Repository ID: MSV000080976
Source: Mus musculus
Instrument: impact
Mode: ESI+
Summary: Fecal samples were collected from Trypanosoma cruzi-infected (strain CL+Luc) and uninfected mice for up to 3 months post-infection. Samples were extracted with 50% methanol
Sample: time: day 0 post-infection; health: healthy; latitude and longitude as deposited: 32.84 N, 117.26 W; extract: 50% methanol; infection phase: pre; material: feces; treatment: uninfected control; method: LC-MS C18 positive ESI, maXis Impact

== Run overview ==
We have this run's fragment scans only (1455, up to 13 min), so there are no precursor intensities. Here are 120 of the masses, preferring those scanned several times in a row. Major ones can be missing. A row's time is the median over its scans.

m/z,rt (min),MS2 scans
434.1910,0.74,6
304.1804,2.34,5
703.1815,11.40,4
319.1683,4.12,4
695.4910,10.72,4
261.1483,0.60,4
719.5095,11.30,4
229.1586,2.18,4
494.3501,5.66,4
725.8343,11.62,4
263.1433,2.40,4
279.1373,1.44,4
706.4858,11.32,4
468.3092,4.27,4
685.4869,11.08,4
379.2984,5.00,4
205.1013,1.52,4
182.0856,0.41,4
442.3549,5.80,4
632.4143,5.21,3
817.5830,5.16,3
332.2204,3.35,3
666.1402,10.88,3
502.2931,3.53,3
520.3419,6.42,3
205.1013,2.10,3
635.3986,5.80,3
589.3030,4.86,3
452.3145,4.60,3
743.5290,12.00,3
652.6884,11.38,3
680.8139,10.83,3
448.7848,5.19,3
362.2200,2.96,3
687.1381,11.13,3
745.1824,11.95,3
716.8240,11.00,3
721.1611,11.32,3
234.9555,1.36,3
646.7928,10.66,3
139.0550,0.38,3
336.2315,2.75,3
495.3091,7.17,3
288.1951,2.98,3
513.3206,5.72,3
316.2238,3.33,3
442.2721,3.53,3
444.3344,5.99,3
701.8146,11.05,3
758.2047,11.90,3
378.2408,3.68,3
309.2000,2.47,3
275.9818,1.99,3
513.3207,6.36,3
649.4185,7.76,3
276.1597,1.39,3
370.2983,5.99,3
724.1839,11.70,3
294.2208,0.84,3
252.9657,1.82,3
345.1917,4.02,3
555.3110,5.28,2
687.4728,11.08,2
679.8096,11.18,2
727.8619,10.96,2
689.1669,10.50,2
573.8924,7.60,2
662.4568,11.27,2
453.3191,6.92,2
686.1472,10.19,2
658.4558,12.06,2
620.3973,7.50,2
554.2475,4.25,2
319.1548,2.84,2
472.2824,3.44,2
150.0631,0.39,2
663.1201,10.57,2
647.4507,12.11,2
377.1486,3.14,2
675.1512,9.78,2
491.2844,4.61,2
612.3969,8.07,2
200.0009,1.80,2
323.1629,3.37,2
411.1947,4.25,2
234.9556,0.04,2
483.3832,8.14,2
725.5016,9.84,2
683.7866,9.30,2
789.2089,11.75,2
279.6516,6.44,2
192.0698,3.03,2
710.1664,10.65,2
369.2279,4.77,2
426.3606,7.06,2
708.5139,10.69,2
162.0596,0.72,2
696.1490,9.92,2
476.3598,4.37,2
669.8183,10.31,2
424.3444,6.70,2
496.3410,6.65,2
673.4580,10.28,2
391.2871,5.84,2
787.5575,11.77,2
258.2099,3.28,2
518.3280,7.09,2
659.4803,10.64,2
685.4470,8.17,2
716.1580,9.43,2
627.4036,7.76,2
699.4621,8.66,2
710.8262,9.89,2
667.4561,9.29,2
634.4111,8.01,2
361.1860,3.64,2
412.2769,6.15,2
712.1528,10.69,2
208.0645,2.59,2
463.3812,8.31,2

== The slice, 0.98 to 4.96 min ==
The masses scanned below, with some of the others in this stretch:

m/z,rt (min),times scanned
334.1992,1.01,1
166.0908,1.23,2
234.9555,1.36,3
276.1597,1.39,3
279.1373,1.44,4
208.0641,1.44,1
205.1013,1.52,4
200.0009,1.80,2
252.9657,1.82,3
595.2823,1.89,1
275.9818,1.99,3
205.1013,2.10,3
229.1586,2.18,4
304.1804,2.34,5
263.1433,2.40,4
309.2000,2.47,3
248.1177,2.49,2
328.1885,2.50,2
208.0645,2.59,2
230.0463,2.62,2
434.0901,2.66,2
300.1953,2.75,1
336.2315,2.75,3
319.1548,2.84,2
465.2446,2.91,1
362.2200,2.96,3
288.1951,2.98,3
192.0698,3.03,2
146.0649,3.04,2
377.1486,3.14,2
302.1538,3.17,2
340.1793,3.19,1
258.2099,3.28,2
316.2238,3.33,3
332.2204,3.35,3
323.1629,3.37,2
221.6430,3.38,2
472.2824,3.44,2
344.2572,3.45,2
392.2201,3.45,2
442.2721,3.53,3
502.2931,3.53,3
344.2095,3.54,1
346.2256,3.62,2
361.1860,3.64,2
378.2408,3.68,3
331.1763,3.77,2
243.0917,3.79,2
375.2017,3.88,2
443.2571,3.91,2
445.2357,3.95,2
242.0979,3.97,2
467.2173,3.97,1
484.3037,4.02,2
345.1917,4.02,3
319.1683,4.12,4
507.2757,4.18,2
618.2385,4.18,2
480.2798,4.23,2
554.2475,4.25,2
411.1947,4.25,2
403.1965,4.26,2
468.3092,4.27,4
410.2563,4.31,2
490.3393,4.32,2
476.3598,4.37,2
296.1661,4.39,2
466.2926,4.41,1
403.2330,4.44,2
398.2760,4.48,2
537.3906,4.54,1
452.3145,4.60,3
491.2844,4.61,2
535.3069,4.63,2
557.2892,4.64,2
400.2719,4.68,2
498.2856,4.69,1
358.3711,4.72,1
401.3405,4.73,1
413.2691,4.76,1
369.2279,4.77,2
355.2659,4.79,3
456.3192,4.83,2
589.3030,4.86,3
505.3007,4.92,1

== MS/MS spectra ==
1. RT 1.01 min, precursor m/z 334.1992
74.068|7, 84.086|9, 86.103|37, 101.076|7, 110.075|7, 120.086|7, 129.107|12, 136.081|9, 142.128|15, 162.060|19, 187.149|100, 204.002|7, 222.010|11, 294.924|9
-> Best ion formula, uncertain: C14H28N3O6+. This scan alone may not settle the call. Some main peaks are unassigned, so the spectrum may be mixed.

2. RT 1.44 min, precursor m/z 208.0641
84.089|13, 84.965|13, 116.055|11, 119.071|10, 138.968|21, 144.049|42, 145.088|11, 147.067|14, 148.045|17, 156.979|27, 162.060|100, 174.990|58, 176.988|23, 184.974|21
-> Likely formula C7H13NO4S ([M+H]+, ion C7H14NO4S+).
Peaks: 119.071 C5H11O3+ (C2H3NOS lost); 144.049 C6H10NOS+ (CH2O2 + H2O lost); 145.088 C7H13O3+ (HNOS lost); 147.067 C6H11O4+ (CH3NS lost); 148.045 C5H10NO2S+ (C2H4O2 lost); 162.060 C6H12NO2S+ (CH2O2 lost)

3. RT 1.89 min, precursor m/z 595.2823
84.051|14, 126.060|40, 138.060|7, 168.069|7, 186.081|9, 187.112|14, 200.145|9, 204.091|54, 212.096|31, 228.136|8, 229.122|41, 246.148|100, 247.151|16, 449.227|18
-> Likely formula C24H42N4O13 ([M+H]+, ion C24H43N4O13+).
Peaks: 187.112 C13H15O+; 200.145 C14H18N+; 228.136 C10H18N3O3+; 449.227 C18H33N4O9+

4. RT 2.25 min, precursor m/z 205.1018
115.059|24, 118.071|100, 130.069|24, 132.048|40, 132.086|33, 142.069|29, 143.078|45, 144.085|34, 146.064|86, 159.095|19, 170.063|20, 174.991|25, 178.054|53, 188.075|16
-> Losses from the precursor: NH3 to 188.075, CH2O2 to 159.095, C2H5NO2 to 130.069.

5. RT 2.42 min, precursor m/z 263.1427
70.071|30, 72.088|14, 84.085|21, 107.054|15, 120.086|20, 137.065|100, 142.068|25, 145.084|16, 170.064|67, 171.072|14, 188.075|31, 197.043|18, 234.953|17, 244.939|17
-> Tentative formulas, best first: C11H23N2O3S+ 0.12.

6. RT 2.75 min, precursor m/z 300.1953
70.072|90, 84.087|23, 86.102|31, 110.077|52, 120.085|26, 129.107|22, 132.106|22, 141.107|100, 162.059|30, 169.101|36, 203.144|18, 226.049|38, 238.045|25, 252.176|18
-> Best ion formula, uncertain: C14H26N3O4+. This scan alone may not settle the call. Some main peaks are unassigned, so the spectrum may be mixed.

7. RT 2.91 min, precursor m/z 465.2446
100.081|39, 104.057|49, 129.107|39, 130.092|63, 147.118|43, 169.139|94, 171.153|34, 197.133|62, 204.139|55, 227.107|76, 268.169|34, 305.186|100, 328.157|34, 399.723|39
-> By mass alone: 147.118 C11H15+.

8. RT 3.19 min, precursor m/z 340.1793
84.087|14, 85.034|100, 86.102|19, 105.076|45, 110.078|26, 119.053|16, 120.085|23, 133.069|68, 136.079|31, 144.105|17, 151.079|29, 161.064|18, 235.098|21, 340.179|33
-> Best ion formula, uncertain: C17H26NO6+. This scan alone may not settle the call. Some main peaks are unassigned, so the spectrum may be mixed.

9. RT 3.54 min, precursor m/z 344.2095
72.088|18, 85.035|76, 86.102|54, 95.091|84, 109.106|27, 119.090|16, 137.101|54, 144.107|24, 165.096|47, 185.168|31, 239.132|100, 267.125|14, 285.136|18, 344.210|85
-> Best ion formula, uncertain: C17H30NO6+. This scan alone may not settle the call. Some main peaks are unassigned, so the spectrum may be mixed.

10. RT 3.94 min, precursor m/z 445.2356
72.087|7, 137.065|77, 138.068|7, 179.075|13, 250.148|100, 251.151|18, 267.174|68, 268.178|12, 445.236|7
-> Tentatively JBIR-94, COc1cc(CCC(=O)NCCCCNC(=O)CCc2ccc(O)c(OC)c2)ccc1O (C24H32N2O6, [M+H]+). Likely class: Phenols.
Ranked candidates for C24H32N2O6 [M+H]+: JBIR-94, COc1cc(CCC(=O)NCCCCNC(=O)CCc2ccc(O)c(OC)c2)ccc1O, p=0.67; something else, p=0.33

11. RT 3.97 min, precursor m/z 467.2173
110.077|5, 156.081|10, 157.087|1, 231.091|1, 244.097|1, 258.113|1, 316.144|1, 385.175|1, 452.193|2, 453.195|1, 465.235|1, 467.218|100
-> Elutes with scan 10, and the two masses fit one molecule, C24H32N2O6, as [M+H]+ there and [M+Na]+ here. The ion is then C24H32N2NaO6+.
Peaks: 156.081 C11H10N+; 467.218 precursor

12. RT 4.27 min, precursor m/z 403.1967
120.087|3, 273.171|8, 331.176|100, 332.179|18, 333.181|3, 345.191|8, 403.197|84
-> Unassigned.

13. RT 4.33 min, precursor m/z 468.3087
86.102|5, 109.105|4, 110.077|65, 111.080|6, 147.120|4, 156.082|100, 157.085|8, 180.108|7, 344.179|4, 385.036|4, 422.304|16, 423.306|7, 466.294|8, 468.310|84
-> Likely formula C24H41N3O6 ([M+H]+, ion C24H42N3O6+). This scan alone may not settle the call.
Peaks: 156.082 C11H10N+; 422.304 C23H40N3O4+ (CH2O2 lost); 468.310 precursor

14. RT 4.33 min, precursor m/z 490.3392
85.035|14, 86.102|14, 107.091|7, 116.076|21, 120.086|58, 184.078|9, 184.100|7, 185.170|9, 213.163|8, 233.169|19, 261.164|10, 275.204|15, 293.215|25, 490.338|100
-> No annotation.

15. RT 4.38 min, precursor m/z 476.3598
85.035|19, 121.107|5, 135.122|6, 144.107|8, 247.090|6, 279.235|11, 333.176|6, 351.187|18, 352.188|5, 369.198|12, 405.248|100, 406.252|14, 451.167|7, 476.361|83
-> Best ion formula, uncertain: C25H50NO7+. Some main peaks are unassigned, so the spectrum may be mixed.

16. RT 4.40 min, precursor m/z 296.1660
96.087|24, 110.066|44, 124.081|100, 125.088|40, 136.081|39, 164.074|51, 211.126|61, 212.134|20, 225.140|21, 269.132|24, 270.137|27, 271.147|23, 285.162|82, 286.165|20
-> Unknown.

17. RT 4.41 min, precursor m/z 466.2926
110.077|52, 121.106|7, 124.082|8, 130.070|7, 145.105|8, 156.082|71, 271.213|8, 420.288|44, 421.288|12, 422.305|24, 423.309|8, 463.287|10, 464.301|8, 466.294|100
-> Losses from the precursor: CO2 to 422.305, CH2O2 to 420.288. By mass alone: 156.082 C11H10N+.

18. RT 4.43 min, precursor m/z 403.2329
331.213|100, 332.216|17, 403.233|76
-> Likely formula C18H36O8 ([M+Na]+, ion C18H36NaO8+).

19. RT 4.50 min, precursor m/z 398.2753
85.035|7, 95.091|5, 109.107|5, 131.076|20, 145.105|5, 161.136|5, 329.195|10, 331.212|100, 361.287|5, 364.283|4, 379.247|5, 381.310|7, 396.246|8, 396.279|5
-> Comes out with scan 18, and together they fit one molecule, C18H36O8, as [M+Na]+ there and [M+NH4]+ here. That would make the ion C18H40NO8+.
Peaks: 331.212 C17H31O6+

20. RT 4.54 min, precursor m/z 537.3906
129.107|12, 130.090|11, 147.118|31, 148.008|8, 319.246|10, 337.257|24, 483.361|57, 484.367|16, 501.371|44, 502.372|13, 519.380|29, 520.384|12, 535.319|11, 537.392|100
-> Composition C30H53N2O6+; not identified further. This scan alone may not settle the call.
Ranked candidates for C30H52N2O6 [M+H]+: Lys-CA, CC(CCC(=O)NC(CCCCN)C(=O)O)C1CCC2C3C(O)CC4CC(O)CCC4(C)C3CC(O)C12C, p=0.18; CC(CCC(=O)C(N)(CCCCN)C(=O)O)C1CCC2C3C(O)CC4CC(O)CCC4(C)C3CC(O)C12C, p=0.05; something else, p=0.77
Peaks: 147.118 C11H15+; 483.361 C30H47N2O3+ (3 H2O lost); 501.371 C30H49N2O4+ (2 H2O lost); 519.380 C30H51N2O5+ (H2O lost); 537.392 precursor

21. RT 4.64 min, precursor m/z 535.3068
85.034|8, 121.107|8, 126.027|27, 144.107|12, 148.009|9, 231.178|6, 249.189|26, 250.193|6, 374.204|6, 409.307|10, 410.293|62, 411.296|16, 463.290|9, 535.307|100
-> Best ion formula, uncertain: C25H47N2O8S+.
Ranked candidates for C25H46N2O8S [M+H]+: C[N+](C)(C)CC(CC(=O)[O-])OC(=O)CCCCCCCC=CCCCCCC(=O)NCCS(=O)(=O)O (in silico), p=0.22; something else, p=0.78
Peaks: 374.204 C18H32NO5S+; 409.307 C23H41N2O4+; 463.290 C22H43N2O6S+ (C3H4O2 lost); 535.307 precursor

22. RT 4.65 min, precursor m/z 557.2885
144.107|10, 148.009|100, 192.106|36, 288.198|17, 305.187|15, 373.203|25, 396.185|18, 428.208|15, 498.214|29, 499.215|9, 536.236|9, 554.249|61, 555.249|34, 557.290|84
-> Likely formula C25H46N2O8S ([M+Na]+, ion C25H46N2NaO8S+). This ion alone may not settle the call.
Peaks: 148.009 C4H6NO3S+; 192.106 C8H18NO2S+; 396.185 C18H31NNaO5S+; 498.214 C22H37NNaO8S+ (C3H9N lost); 499.215 C21H36N2NaO8S+ (C4H10 lost); 557.290 precursor

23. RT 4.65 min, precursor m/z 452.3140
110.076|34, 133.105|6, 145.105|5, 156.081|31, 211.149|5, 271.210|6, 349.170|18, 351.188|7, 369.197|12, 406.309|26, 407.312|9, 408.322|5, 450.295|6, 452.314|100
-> Best ion formula, uncertain: C24H42N3O5+.

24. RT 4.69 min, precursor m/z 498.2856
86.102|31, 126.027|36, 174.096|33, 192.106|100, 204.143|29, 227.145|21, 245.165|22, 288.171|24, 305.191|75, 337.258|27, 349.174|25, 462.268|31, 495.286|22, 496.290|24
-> Losses from the precursor: 2 H2O to 462.268.

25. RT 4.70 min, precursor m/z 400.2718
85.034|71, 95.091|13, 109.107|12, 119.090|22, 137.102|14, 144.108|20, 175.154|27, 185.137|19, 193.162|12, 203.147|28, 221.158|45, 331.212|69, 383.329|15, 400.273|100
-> Composition C21H38NO6+; not identified further. Some main peaks are unassigned, so the spectrum may be mixed.

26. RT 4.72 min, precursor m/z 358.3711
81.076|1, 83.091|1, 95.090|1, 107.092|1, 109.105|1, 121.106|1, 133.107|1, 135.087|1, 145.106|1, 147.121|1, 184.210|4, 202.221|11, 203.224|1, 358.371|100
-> Composition C22H48NO2+; not identified further. This scan alone may not settle the call.

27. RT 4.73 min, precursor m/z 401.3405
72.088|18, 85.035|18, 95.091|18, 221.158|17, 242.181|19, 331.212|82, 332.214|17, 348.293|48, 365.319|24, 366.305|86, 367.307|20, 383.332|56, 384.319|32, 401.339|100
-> Likely formula C22H44N2O4 ([M+H]+, ion C22H45N2O4+).

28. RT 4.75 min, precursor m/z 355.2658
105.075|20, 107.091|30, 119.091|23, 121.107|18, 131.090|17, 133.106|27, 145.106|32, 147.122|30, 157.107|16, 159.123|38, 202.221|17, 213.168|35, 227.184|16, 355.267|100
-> Composition C24H35O2+; not identified further. This scan alone may not settle the call. Some main peaks are unassigned, so the spectrum may be mixed.

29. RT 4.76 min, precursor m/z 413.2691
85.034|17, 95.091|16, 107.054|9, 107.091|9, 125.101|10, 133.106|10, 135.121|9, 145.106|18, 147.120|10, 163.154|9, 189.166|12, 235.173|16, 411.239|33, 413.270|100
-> Best ion formula, uncertain: C24H38NaO4+. This scan alone may not settle the call.

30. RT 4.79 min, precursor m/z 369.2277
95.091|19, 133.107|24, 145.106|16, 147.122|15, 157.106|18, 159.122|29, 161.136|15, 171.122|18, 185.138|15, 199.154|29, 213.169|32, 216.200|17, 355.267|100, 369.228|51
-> Composition C18H34NaO6+; not identified further. This ion alone may not settle the call. Some main peaks are unassigned, so the spectrum may be mixed.

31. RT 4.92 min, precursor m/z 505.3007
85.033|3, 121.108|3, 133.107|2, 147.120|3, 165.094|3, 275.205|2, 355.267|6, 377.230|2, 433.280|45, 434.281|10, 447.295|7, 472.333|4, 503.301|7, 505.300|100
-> Tentative formulas, best first: C29H45O5S+ 0.14.

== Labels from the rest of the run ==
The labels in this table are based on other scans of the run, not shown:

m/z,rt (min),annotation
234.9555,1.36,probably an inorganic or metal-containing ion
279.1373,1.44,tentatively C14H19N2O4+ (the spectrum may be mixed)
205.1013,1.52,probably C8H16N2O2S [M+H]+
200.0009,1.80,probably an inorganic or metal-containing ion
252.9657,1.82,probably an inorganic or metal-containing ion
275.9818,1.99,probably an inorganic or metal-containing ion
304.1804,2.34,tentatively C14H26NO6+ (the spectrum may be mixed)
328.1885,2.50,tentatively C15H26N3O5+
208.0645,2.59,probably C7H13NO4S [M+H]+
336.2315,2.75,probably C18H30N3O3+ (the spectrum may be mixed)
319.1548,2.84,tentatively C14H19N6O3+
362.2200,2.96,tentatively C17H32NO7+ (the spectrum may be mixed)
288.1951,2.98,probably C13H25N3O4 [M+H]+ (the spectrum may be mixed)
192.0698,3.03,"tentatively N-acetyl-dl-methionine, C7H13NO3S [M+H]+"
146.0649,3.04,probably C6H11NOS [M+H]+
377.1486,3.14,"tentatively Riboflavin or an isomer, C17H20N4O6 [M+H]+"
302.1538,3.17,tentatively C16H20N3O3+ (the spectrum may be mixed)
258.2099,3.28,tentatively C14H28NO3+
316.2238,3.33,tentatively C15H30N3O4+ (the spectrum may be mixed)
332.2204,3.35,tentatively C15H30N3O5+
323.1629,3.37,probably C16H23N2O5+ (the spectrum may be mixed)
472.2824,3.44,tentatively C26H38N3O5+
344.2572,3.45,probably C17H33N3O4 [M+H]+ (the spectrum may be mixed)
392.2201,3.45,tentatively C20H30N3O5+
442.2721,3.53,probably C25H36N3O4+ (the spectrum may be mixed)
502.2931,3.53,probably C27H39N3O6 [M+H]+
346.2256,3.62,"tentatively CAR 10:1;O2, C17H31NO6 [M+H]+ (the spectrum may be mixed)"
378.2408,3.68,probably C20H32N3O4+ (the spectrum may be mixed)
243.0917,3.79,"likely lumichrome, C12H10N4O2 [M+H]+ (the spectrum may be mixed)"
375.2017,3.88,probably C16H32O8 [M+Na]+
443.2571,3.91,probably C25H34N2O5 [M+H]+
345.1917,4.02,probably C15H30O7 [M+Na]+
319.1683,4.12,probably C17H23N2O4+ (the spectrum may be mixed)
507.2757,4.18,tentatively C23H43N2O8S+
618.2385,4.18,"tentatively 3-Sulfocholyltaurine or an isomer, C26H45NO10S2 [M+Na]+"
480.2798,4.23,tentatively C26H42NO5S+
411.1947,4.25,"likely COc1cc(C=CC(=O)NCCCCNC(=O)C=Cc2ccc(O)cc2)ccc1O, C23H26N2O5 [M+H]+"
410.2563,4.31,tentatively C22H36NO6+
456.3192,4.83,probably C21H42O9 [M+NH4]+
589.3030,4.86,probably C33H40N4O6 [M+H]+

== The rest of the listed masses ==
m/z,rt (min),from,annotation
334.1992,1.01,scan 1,tentatively C14H28N3O6+ (the spectrum may be mixed)
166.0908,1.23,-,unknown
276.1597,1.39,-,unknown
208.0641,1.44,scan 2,probably C7H13NO4S [M+H]+
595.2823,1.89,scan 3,probably C24H42N4O13 [M+H]+
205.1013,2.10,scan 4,unknown
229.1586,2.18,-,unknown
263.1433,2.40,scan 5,unknown
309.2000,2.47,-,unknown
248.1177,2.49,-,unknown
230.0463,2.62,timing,probably [M+Na]+ of the molecule that gives 208.0645 (C7H13NO4S)
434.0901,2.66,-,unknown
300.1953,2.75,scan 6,tentatively C14H26N3O4+ (the spectrum may be mixed)
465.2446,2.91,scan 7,unknown
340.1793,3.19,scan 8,tentatively C17H26NO6+ (the spectrum may be mixed)
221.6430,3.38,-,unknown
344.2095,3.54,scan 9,tentatively C17H30NO6+ (the spectrum may be mixed)
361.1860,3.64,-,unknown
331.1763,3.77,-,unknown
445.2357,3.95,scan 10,"tentatively JBIR-94, C24H32N2O6 [M+H]+"
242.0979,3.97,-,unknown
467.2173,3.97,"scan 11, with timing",probably [M+Na]+ of the molecule that gives 445.2357 (tentatively JBIR-94)
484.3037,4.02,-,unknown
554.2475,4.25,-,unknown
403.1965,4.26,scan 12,unknown
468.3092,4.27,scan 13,probably C24H41N3O6 [M+H]+
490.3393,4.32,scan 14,unknown
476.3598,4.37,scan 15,tentatively C25H50NO7+ (the spectrum may be mixed)
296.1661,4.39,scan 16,unknown
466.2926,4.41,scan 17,unknown
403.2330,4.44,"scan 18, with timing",probably [M+Na]+ of the molecule that gives 398.2760 (C18H36O8)
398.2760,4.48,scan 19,probably C18H36O8 [M+NH4]+
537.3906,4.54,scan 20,probably C30H53N2O6+
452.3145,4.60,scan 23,tentatively C24H42N3O5+
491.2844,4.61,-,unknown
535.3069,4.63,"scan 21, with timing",probably [M+H]+ of the molecule that gives 557.2892 (C25H46N2O8S)
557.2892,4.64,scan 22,probably C25H46N2O8S [M+Na]+
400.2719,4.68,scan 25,probably C21H38NO6+ (the spectrum may be mixed)
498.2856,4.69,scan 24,unknown
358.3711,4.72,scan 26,probably C22H48NO2+
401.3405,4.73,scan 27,probably C22H44N2O4 [M+H]+
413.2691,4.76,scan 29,tentatively C24H38NaO4+
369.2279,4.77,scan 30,probably C18H34NaO6+ (the spectrum may be mixed)
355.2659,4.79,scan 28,probably C24H35O2+ (the spectrum may be mixed)
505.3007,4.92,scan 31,unknown

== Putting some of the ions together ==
- At 2.59 min, 2 masses probably come from one molecule, C7H13NO4S: 208.0645 [M+H]+ and 230.0463 [M+Na]+.
- At 3.95 min, 2 masses probably come from one molecule, tentatively JBIR-94 (C24H32N2O6): 445.2357 [M+H]+ and 467.2173 [M+Na]+.
- At 4.48 min, 2 masses probably come from one molecule, C18H36O8: 398.2760 [M+NH4]+ and 403.2330 [M+Na]+.
- At 4.64 min, 2 masses probably come from one molecule, C25H46N2O8S: 557.2892 [M+Na]+ and 535.3069 [M+H]+.